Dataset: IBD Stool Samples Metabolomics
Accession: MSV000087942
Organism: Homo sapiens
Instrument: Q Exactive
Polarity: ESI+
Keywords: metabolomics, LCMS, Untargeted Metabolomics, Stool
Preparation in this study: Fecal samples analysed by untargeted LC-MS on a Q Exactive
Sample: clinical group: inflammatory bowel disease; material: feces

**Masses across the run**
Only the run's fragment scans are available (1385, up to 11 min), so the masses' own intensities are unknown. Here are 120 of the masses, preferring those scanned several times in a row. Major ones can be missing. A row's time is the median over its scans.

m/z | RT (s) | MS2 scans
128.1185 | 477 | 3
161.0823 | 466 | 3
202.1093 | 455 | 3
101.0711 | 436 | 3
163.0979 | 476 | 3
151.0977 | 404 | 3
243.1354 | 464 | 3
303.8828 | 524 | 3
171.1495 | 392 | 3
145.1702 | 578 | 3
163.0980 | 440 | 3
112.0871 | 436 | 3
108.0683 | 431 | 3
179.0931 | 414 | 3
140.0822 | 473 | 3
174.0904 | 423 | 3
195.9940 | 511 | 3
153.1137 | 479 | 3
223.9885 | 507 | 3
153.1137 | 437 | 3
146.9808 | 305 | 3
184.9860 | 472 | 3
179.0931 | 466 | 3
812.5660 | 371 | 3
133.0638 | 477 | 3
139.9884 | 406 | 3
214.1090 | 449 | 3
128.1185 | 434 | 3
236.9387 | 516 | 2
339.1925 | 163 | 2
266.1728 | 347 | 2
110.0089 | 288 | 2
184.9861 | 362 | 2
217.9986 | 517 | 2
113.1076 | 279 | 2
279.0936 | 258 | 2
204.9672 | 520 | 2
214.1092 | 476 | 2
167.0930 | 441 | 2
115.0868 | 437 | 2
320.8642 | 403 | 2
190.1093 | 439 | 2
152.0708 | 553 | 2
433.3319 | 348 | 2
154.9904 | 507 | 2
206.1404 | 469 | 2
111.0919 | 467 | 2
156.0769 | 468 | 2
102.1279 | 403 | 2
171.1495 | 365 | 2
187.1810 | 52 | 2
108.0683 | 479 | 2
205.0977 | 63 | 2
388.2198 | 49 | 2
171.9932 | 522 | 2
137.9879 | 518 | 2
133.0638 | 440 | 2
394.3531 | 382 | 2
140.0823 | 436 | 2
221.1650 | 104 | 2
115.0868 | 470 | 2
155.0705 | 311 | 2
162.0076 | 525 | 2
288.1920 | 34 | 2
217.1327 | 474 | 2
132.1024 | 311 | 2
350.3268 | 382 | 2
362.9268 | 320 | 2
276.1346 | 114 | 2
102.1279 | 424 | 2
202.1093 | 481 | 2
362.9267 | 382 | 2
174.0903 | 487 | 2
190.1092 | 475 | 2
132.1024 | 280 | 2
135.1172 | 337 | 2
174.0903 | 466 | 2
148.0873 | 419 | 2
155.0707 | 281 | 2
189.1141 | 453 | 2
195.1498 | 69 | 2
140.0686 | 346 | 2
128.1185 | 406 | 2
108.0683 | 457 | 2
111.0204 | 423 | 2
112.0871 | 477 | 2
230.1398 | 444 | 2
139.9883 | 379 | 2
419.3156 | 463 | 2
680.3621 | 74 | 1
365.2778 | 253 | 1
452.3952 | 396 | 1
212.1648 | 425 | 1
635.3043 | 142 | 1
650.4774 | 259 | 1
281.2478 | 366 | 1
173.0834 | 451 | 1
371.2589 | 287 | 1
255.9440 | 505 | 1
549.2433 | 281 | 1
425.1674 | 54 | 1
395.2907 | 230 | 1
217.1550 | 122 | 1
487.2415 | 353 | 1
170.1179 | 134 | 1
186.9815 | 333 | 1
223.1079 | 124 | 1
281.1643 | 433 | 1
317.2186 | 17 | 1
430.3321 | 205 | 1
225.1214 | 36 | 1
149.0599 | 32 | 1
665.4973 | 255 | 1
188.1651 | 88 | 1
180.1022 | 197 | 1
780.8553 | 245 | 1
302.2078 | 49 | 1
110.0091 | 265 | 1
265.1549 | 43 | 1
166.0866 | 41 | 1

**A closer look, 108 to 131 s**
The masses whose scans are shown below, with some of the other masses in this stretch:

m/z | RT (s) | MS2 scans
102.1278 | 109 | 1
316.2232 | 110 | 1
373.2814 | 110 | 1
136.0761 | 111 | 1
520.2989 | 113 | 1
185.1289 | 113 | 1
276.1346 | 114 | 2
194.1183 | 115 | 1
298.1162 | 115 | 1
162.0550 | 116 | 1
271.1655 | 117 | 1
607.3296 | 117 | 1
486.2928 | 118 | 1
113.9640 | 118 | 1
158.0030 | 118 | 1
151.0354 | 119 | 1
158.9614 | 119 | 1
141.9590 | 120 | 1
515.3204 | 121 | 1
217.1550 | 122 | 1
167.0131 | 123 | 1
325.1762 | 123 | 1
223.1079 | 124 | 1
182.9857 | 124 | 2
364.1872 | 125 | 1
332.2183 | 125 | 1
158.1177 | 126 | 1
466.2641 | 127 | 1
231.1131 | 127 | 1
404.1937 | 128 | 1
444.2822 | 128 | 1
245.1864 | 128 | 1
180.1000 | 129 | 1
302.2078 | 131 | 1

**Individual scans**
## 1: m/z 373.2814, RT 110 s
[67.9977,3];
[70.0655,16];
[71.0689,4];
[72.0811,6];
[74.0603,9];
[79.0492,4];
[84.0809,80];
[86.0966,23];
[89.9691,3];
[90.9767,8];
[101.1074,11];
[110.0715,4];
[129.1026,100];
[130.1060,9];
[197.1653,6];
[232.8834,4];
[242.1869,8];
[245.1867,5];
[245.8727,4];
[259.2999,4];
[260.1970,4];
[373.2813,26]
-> [M+H]+ of C18H36N4O4; a weak lead is Lys-Ile-Leu, CCC(C)C(NC(=O)C(N)CCCCN)C(=O)NC(CC(C)C)C(=O)O or something close to it. Class: Polypeptides.
Annotated peaks:
- 70.0655: C4H8N+
- 72.0811: C4H10N+
- 74.0603: C3H8NO+
- 84.0809: C5H10N+
- 86.0966: C5H12N+
- 101.1074: C5H13N2+
- 110.0715: C5H8N3+
- 129.1026: C6H13N2O+
- 197.1653: C11H21N2O+
- 242.1869: C12H24N3O2+
- 245.1867: C12H25N2O3+
- 260.1970: C12H26N3O3+
- 373.2813: C18H37N4O4+ precursor

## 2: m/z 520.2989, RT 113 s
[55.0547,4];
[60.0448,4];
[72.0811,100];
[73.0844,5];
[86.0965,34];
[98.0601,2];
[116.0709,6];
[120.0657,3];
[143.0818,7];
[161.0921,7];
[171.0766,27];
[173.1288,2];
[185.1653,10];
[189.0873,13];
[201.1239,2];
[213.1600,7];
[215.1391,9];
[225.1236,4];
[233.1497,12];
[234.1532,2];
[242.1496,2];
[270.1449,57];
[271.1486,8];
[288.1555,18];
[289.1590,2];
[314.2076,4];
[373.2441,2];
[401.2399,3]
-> [M+H]+ of C22H41N5O9; a weak lead is Seryl-Threonyl-Valyl-Leucyl-Threonine, CC(C)CC(NC(=O)C(NC(=O)C(NC(=O)C(N)CO)C(C)O)C(C)C)C(=O)NC(C(=O)O)C(C)O or something close to it. Class: Carboxylic acids and derivatives.
Annotated peaks:
- 72.0811: C4H10N+
- 86.0965: C5H12N+
- 116.0709: C5H10NO2+
- 143.0818: C6H11N2O2+
- 161.0921: C6H13N2O3+
- 171.0766: C7H11N2O3+
- 185.1653: C10H21N2O+
- 189.0873: C7H13N2O4+
- 213.1600: C11H21N2O2+
- 215.1391: C10H19N2O3+
- 225.1236: C11H17N2O3+
- 233.1497: C10H21N2O4+
- 270.1449: C12H20N3O4+
- 288.1555: C12H22N3O5+

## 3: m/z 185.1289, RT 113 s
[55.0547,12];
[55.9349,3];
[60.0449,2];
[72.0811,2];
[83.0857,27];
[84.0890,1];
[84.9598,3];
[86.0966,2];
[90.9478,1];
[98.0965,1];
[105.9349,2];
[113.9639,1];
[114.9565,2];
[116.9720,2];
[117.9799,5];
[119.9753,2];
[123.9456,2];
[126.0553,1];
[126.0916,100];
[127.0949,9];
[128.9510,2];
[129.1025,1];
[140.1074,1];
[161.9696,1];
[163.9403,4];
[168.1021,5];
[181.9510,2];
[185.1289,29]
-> C9H17N2O2+; most likely C9H16N2O2 as [M+H]+. No structure assigned.
Annotated peaks:
- 55.0547: C4H7+
- 83.0857: C6H11+
- 126.0916: C7H12NO+ (loss of C2H5NO)
- 168.1021: C9H14NO2+ (loss of NH3)
- 185.1289: C9H17N2O2+ precursor

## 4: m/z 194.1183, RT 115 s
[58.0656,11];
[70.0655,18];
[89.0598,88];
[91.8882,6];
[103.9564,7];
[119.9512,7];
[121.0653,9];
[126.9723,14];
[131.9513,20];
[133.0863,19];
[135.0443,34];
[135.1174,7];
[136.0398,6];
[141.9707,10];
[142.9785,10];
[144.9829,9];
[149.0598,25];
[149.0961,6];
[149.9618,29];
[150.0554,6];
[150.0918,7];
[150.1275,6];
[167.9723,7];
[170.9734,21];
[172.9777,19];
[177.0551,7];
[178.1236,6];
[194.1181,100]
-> Tentative composition C11H16NO2+. This scan alone may not settle the call.
Annotated peaks:
- 58.0656: C3H8N+
- 70.0655: C4H8N+
- 121.0653: C8H9O+ (loss of C3H7NO)
- 135.0443: C8H7O2+ (loss of C3H9N)
- 135.1174: C10H15+ (loss of CHNO2)
- 136.0398: C7H6NO2+ (loss of C4H10)
- 149.0598: C9H9O2+ (loss of C2H7N)
- 149.0961: C10H13O+ (loss of CH3NO)
- 150.0554: C8H8NO2+ (loss of C3H8)
- 150.0918: C9H12NO+ (loss of C2H4O)
- 150.1275: C10H16N+ (loss of CO2)
- 194.1181: C11H16NO2+ precursor

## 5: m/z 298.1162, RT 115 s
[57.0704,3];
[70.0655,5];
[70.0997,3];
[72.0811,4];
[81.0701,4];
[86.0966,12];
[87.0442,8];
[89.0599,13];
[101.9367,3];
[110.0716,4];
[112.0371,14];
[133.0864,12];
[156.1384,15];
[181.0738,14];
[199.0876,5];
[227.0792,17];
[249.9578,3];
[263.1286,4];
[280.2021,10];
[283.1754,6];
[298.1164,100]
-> [M+Na]+ of C14H17N3O3; a weak lead is Alanyl-tryptophan, CC(N)C(=O)NC(Cc1c[nH]c2ccccc12)C(=O)O or something close to it. Class: Carboxylic acids and derivatives. This ion alone may not settle the call.
Annotated peaks:
- 57.0704: C4H9+
- 70.0655: C4H8N+
- 72.0811: C4H10N+
- 81.0701: C6H9+
- 86.0966: C5H12N+
- 87.0442: C4H7O2+
- 110.0716: C5H8N3+
- 112.0371: C3H7NNaO2+
- 181.0738: C10H10N2Na+
- 199.0876: C12H11N2O+ (loss of C2H6NNaO2)
- 227.0792: C11H12N2NaO2+ (loss of C3H5NO)
- 298.1164: C14H17N3NaO3+ precursor

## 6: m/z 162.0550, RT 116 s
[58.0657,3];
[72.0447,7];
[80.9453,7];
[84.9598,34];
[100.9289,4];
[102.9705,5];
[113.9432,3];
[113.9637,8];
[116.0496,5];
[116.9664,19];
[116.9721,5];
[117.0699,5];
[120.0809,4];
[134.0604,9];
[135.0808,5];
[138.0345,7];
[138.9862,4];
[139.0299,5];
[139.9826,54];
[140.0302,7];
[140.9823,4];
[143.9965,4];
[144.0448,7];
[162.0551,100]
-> Tentative composition C9H8NO2+. Much of the strong signal is not assigned to this ion.

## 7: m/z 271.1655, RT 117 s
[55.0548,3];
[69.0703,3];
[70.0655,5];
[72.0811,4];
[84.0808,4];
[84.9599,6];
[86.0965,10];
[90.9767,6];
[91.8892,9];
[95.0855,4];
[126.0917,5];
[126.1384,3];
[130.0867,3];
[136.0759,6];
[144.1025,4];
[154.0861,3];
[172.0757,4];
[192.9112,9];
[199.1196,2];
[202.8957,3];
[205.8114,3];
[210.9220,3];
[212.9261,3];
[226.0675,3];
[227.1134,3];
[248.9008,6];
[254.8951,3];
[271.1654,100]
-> Tentative composition C13H23N2O4+. This ion alone may not settle the call.

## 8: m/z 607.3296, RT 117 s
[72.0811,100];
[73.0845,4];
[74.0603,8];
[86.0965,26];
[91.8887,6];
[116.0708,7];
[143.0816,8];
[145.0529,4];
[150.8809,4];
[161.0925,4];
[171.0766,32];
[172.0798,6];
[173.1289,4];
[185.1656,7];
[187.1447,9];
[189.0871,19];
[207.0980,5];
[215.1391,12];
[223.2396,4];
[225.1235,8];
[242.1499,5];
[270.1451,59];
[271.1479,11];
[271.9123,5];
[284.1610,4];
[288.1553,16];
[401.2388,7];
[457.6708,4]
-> C25H47N6O11+; most likely C25H46N6O11 as [M+H]+. No structure assigned.
Annotated peaks:
- 72.0811: C4H10N+
- 74.0603: C3H8NO+
- 86.0965: C5H12N+
- 116.0708: C5H10NO2+
- 143.0816: C6H11N2O2+
- 161.0925: C6H13N2O3+
- 171.0766: C7H11N2O3+
- 173.1289: C8H17N2O2+
- 185.1656: C10H21N2O+
- 187.1447: C9H19N2O2+
- 189.0871: C7H13N2O4+
- 207.0980: C7H15N2O5+
- 215.1391: C10H19N2O3+
- 225.1235: C11H17N2O3+
- 242.1499: C11H20N3O3+
- 270.1451: C12H20N3O4+
- 284.1610: C13H22N3O4+
- 288.1553: C12H22N3O5+
- 401.2388: C17H37O10+

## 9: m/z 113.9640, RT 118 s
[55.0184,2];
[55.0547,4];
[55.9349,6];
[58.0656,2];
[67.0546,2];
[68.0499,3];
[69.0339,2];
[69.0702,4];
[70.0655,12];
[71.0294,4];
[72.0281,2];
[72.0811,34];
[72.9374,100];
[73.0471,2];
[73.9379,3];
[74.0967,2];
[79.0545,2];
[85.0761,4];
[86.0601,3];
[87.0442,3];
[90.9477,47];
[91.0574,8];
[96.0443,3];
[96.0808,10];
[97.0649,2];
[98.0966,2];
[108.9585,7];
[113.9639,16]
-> Reads as iron adduct ion (FeC2H4NO+).

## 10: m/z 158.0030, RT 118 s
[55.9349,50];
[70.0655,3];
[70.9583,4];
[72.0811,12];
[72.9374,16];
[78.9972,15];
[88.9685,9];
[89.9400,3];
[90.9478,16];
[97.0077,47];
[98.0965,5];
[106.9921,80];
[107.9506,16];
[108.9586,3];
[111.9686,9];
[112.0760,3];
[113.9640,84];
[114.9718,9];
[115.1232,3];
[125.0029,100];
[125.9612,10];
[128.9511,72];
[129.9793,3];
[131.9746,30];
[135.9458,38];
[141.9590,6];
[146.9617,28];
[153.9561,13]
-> Reads as iron adduct ion (FeC5H10O2+). This scan alone may not settle the call.

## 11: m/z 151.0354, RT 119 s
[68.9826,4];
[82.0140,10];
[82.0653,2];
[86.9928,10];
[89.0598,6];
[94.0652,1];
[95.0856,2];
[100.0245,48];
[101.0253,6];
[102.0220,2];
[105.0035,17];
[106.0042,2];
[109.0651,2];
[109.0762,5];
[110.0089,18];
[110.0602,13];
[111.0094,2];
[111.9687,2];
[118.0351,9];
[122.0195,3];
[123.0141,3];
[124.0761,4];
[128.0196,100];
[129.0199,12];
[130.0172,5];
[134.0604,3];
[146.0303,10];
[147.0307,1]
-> Reads as magnesium adduct ion (MgC5H7N2O2+).

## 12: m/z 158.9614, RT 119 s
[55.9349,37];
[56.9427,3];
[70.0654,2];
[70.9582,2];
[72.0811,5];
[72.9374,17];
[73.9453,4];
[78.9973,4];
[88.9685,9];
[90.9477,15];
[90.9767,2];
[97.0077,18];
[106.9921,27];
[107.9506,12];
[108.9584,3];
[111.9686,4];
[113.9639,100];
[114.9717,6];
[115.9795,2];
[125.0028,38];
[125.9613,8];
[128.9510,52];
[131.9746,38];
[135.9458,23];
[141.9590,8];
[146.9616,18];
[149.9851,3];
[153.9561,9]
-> Likely salt cluster ion.

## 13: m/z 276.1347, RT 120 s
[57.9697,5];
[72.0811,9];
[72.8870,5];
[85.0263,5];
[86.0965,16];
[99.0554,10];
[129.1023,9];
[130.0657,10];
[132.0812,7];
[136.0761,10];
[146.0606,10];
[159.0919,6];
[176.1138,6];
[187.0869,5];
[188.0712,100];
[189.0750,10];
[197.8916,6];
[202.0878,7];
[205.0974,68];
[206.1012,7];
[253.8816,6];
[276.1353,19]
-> Elutes with scan 5, and the two masses fit one molecule, C14H17N3O3, as [M+Na]+ there and [M+H]+ here. Likely Alanyl-tryptophan, CC(N)C(=O)NC(Cc1c[nH]c2ccccc12)C(=O)O or a close isomer (C14H17N3O3, [M+H]+). Class: Carboxylic acids and derivatives.
Annotated peaks:
- 72.0811: C4H10N+
- 86.0965: C5H12N+
- 99.0554: C4H7N2O+
- 129.1023: C6H13N2O+
- 130.0657: C9H8N+
- 132.0812: C9H10N+
- 136.0761: C8H10NO+
- 146.0606: C9H8NO+
- 159.0919: C10H11N2+
- 187.0869: C11H11N2O+ (loss of C3H7NO2)
- 188.0712: C11H10NO2+ (loss of C3H8N2O)
- 205.0974: C11H13N2O2+ (loss of C3H5NO)
- 276.1353: C14H18N3O3+ precursor

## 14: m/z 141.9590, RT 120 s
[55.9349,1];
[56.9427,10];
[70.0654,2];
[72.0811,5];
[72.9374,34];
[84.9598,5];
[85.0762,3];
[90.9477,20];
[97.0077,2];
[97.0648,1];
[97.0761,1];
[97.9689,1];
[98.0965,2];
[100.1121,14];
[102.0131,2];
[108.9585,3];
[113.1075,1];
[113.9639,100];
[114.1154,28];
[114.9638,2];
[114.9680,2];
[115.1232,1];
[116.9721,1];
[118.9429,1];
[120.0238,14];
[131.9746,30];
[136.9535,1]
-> Likely inorganic or metal-containing ion.

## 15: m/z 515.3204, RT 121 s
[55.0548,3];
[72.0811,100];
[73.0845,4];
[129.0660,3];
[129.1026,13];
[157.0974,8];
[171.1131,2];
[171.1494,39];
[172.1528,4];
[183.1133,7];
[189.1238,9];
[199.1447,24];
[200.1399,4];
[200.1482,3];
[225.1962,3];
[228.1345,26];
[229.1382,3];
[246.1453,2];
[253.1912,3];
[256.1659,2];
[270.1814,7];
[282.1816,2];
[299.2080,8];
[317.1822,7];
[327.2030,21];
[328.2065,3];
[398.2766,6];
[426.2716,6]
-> C23H43N6O7+; most likely C23H42N6O7 as [M+H]+. No structure assigned. Class: Carboxylic acids and derivatives.
Annotated peaks:
- 72.0811: C4H10N+
- 129.1026: C6H13N2O+
- 157.0974: C7H13N2O2+
- 171.1494: C9H19N2O+
- 183.1133: C9H15N2O2+
- 189.1238: C8H17N2O3+
- 199.1447: C10H19N2O2+
- 200.1399: C9H18N3O2+
- 228.1345: C10H18N3O3+
- 270.1814: C13H24N3O3+
- 299.2080: C14H27N4O3+
- 317.1822: C13H25N4O5+
- 327.2030: C15H27N4O4+
- 398.2766: C19H36N5O4+
- 426.2716: C20H36N5O5+ (loss of C3H7NO2)
Structure candidates for C23H42N6O7 [M+H]+, most likely first:
- CC(NC(=O)C(NC(=O)C(C)NC(=O)CNC(=O)C(NC(=O)C(N)C(C)C)C(C)C)C(C)C)C(=O)O (in silico): 13%
- not listed: 87%

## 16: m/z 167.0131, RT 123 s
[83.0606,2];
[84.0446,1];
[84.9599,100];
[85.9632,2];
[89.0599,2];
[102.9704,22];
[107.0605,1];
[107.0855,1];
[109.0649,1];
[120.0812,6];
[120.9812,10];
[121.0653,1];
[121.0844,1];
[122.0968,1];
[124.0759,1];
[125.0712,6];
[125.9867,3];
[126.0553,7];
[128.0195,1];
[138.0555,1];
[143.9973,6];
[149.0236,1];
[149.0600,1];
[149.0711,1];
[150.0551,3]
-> Reads as calcium adduct ion (CaC5H7N2O2+).

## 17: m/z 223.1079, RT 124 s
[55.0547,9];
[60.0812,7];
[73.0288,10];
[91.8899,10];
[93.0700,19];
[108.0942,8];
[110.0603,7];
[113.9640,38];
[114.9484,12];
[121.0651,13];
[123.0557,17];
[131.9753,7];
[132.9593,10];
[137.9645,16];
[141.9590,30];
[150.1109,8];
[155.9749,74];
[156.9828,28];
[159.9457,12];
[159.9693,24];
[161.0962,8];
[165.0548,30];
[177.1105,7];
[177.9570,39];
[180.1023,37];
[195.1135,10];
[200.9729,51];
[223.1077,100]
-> Ion formula C11H15N2O3+; adduct and structure open. This scan alone may not settle the call. Much of the strong signal is not assigned to this ion.

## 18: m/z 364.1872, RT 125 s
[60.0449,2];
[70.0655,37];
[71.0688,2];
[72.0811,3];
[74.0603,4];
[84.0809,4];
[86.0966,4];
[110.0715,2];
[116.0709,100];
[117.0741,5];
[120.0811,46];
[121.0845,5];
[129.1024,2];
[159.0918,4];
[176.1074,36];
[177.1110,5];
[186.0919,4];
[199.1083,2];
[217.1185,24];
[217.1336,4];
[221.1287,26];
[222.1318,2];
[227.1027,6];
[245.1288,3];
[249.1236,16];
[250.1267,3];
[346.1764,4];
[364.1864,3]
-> Likely Phe-Thr-Pro, CC(O)C(NC(=O)C(N)Cc1ccccc1)C(=O)N1CCCC1C(=O)O or a close isomer (C18H25N3O5, [M+H]+). Class: Carboxylic acids and derivatives.
Annotated peaks:
- 70.0655: C4H8N+
- 116.0709: C5H10NO2+
- 120.0811: C8H10N+
- 176.1074: C11H14NO+
- 186.0919: C12H12NO+
- 217.1185: C9H17N2O4+
- 221.1287: C12H17N2O2+
- 227.1027: C10H15N2O4+
- 249.1236: C13H17N2O3+
- 364.1864: C18H26N3O5+ precursor

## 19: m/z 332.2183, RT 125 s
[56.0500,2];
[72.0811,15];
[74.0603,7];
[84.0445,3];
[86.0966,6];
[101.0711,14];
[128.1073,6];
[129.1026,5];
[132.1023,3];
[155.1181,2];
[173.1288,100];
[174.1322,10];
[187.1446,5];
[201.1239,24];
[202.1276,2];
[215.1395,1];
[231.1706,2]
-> C15H30N3O5+; most likely C15H29N3O5 as [M+H]+. No structure assigned.
Annotated peaks:
- 72.0811: C4H10N+
- 74.0603: C3H8NO+
- 86.0966: C5H12N+
- 101.0711: C4H9N2O+
- 128.1073: C7H14NO+
- 129.1026: C6H13N2O+
- 173.1288: C8H17N2O2+
- 187.1446: C9H19N2O2+
- 201.1239: C9H17N2O3+
Structure candidates for C15H29N3O5 [M+H]+, most likely first:
- Thr-Val-Leu, CC(C)CC(NC(=O)C(NC(=O)C(N)C(C)O)C(C)C)C(=O)O: 20%
- Thr-Val-Ile, CCC(C)C(NC(=O)C(NC(=O)C(N)C(C)O)C(C)C)C(=O)O: 14%
- not listed: 66%

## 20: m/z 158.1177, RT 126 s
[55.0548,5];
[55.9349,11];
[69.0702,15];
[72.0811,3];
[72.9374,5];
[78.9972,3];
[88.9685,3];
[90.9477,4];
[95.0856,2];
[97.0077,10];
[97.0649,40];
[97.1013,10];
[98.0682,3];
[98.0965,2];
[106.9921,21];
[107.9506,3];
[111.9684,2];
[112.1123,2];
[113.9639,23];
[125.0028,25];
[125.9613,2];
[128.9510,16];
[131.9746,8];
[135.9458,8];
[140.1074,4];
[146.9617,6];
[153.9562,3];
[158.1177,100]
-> Ion formula C8H16NO2+; adduct and structure open.

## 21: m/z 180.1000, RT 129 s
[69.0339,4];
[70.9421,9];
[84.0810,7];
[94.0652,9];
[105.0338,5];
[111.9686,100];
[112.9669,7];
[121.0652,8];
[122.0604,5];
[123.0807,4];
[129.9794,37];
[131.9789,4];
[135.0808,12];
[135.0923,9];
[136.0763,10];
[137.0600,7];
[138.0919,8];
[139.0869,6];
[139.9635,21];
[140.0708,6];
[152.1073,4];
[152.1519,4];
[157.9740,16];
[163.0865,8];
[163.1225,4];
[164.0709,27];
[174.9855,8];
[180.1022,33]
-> Tentative composition C8H15NNaO2+. This ion alone may not settle the call. Much of the strong signal is not assigned to this ion.

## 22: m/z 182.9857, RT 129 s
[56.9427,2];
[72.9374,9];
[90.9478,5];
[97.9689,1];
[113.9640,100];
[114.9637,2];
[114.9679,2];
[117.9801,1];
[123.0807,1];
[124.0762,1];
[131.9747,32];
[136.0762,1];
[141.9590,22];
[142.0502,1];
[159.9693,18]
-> Likely inorganic or metal-containing ion.

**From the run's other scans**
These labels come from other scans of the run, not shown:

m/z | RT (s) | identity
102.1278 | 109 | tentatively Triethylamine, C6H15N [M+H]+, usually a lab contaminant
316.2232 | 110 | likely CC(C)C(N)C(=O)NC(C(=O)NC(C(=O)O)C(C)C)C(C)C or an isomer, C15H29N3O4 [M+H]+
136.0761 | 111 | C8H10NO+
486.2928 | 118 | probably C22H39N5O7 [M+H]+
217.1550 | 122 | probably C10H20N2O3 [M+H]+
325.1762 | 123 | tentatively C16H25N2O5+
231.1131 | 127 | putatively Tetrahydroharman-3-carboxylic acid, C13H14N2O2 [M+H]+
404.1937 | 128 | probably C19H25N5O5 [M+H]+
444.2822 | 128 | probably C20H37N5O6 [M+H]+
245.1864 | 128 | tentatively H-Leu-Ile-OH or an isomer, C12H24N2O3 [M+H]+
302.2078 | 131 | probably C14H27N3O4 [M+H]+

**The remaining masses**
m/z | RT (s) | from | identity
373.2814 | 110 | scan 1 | tentatively Lys-Ile-Leu or an isomer, C18H36N4O4 [M+H]+
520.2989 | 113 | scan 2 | tentatively Seryl-Threonyl-Valyl-Leucyl-Threonine or an isomer, C22H41N5O9 [M+H]+
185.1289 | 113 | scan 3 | probably C9H16N2O2 [M+H]+
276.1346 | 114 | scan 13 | likely Alanyl-tryptophan or an isomer, C14H17N3O3 [M+H]+
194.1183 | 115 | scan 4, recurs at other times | tentatively C11H16NO2+ (perhaps background, or a peak's tail)
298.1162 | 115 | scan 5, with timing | probably [M+Na]+ of the molecule that gives 276.1346 (likely Alanyl-tryptophan or an isomer)
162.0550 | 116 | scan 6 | tentatively C9H8NO2+ (the spectrum may be mixed)
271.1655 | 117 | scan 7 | tentatively C13H23N2O4+
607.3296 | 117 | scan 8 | probably C25H46N6O11 [M+H]+
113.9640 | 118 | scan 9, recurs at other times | probably an iron adduct ion (perhaps background, or a peak's tail)
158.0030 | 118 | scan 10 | probably an iron adduct ion
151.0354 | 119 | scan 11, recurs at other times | probably a magnesium adduct ion (perhaps background, or a peak's tail)
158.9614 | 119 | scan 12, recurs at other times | probably a salt cluster ion (perhaps background, or a peak's tail)
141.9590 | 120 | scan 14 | probably an inorganic or metal-containing ion
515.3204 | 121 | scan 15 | probably C23H42N6O7 [M+H]+
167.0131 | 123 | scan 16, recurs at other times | probably a calcium adduct ion (perhaps background, or a peak's tail)
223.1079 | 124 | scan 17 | probably C11H15N2O3+ (the spectrum may be mixed)
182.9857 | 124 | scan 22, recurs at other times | probably an inorganic or metal-containing ion (perhaps background, or a peak's tail)
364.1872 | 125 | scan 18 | likely Phe-Thr-Pro or an isomer, C18H25N3O5 [M+H]+
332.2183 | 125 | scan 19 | probably C15H29N3O5 [M+H]+
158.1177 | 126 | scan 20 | probably C8H16NO2+
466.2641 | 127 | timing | probably [M+Na]+ of the molecule that gives 444.2822 (C20H37N5O6)
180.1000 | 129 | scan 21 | tentatively C8H15NNaO2+ (the spectrum may be mixed)

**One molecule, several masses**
- At 114 s, 2 masses probably come from one molecule, likely Alanyl-tryptophan or an isomer (C14H17N3O3): 276.1346 [M+H]+ and 298.1162 [M+Na]+.
- At 128 s, 2 masses probably come from one molecule, C20H37N5O6: 444.2822 [M+H]+ and 466.2641 [M+Na]+.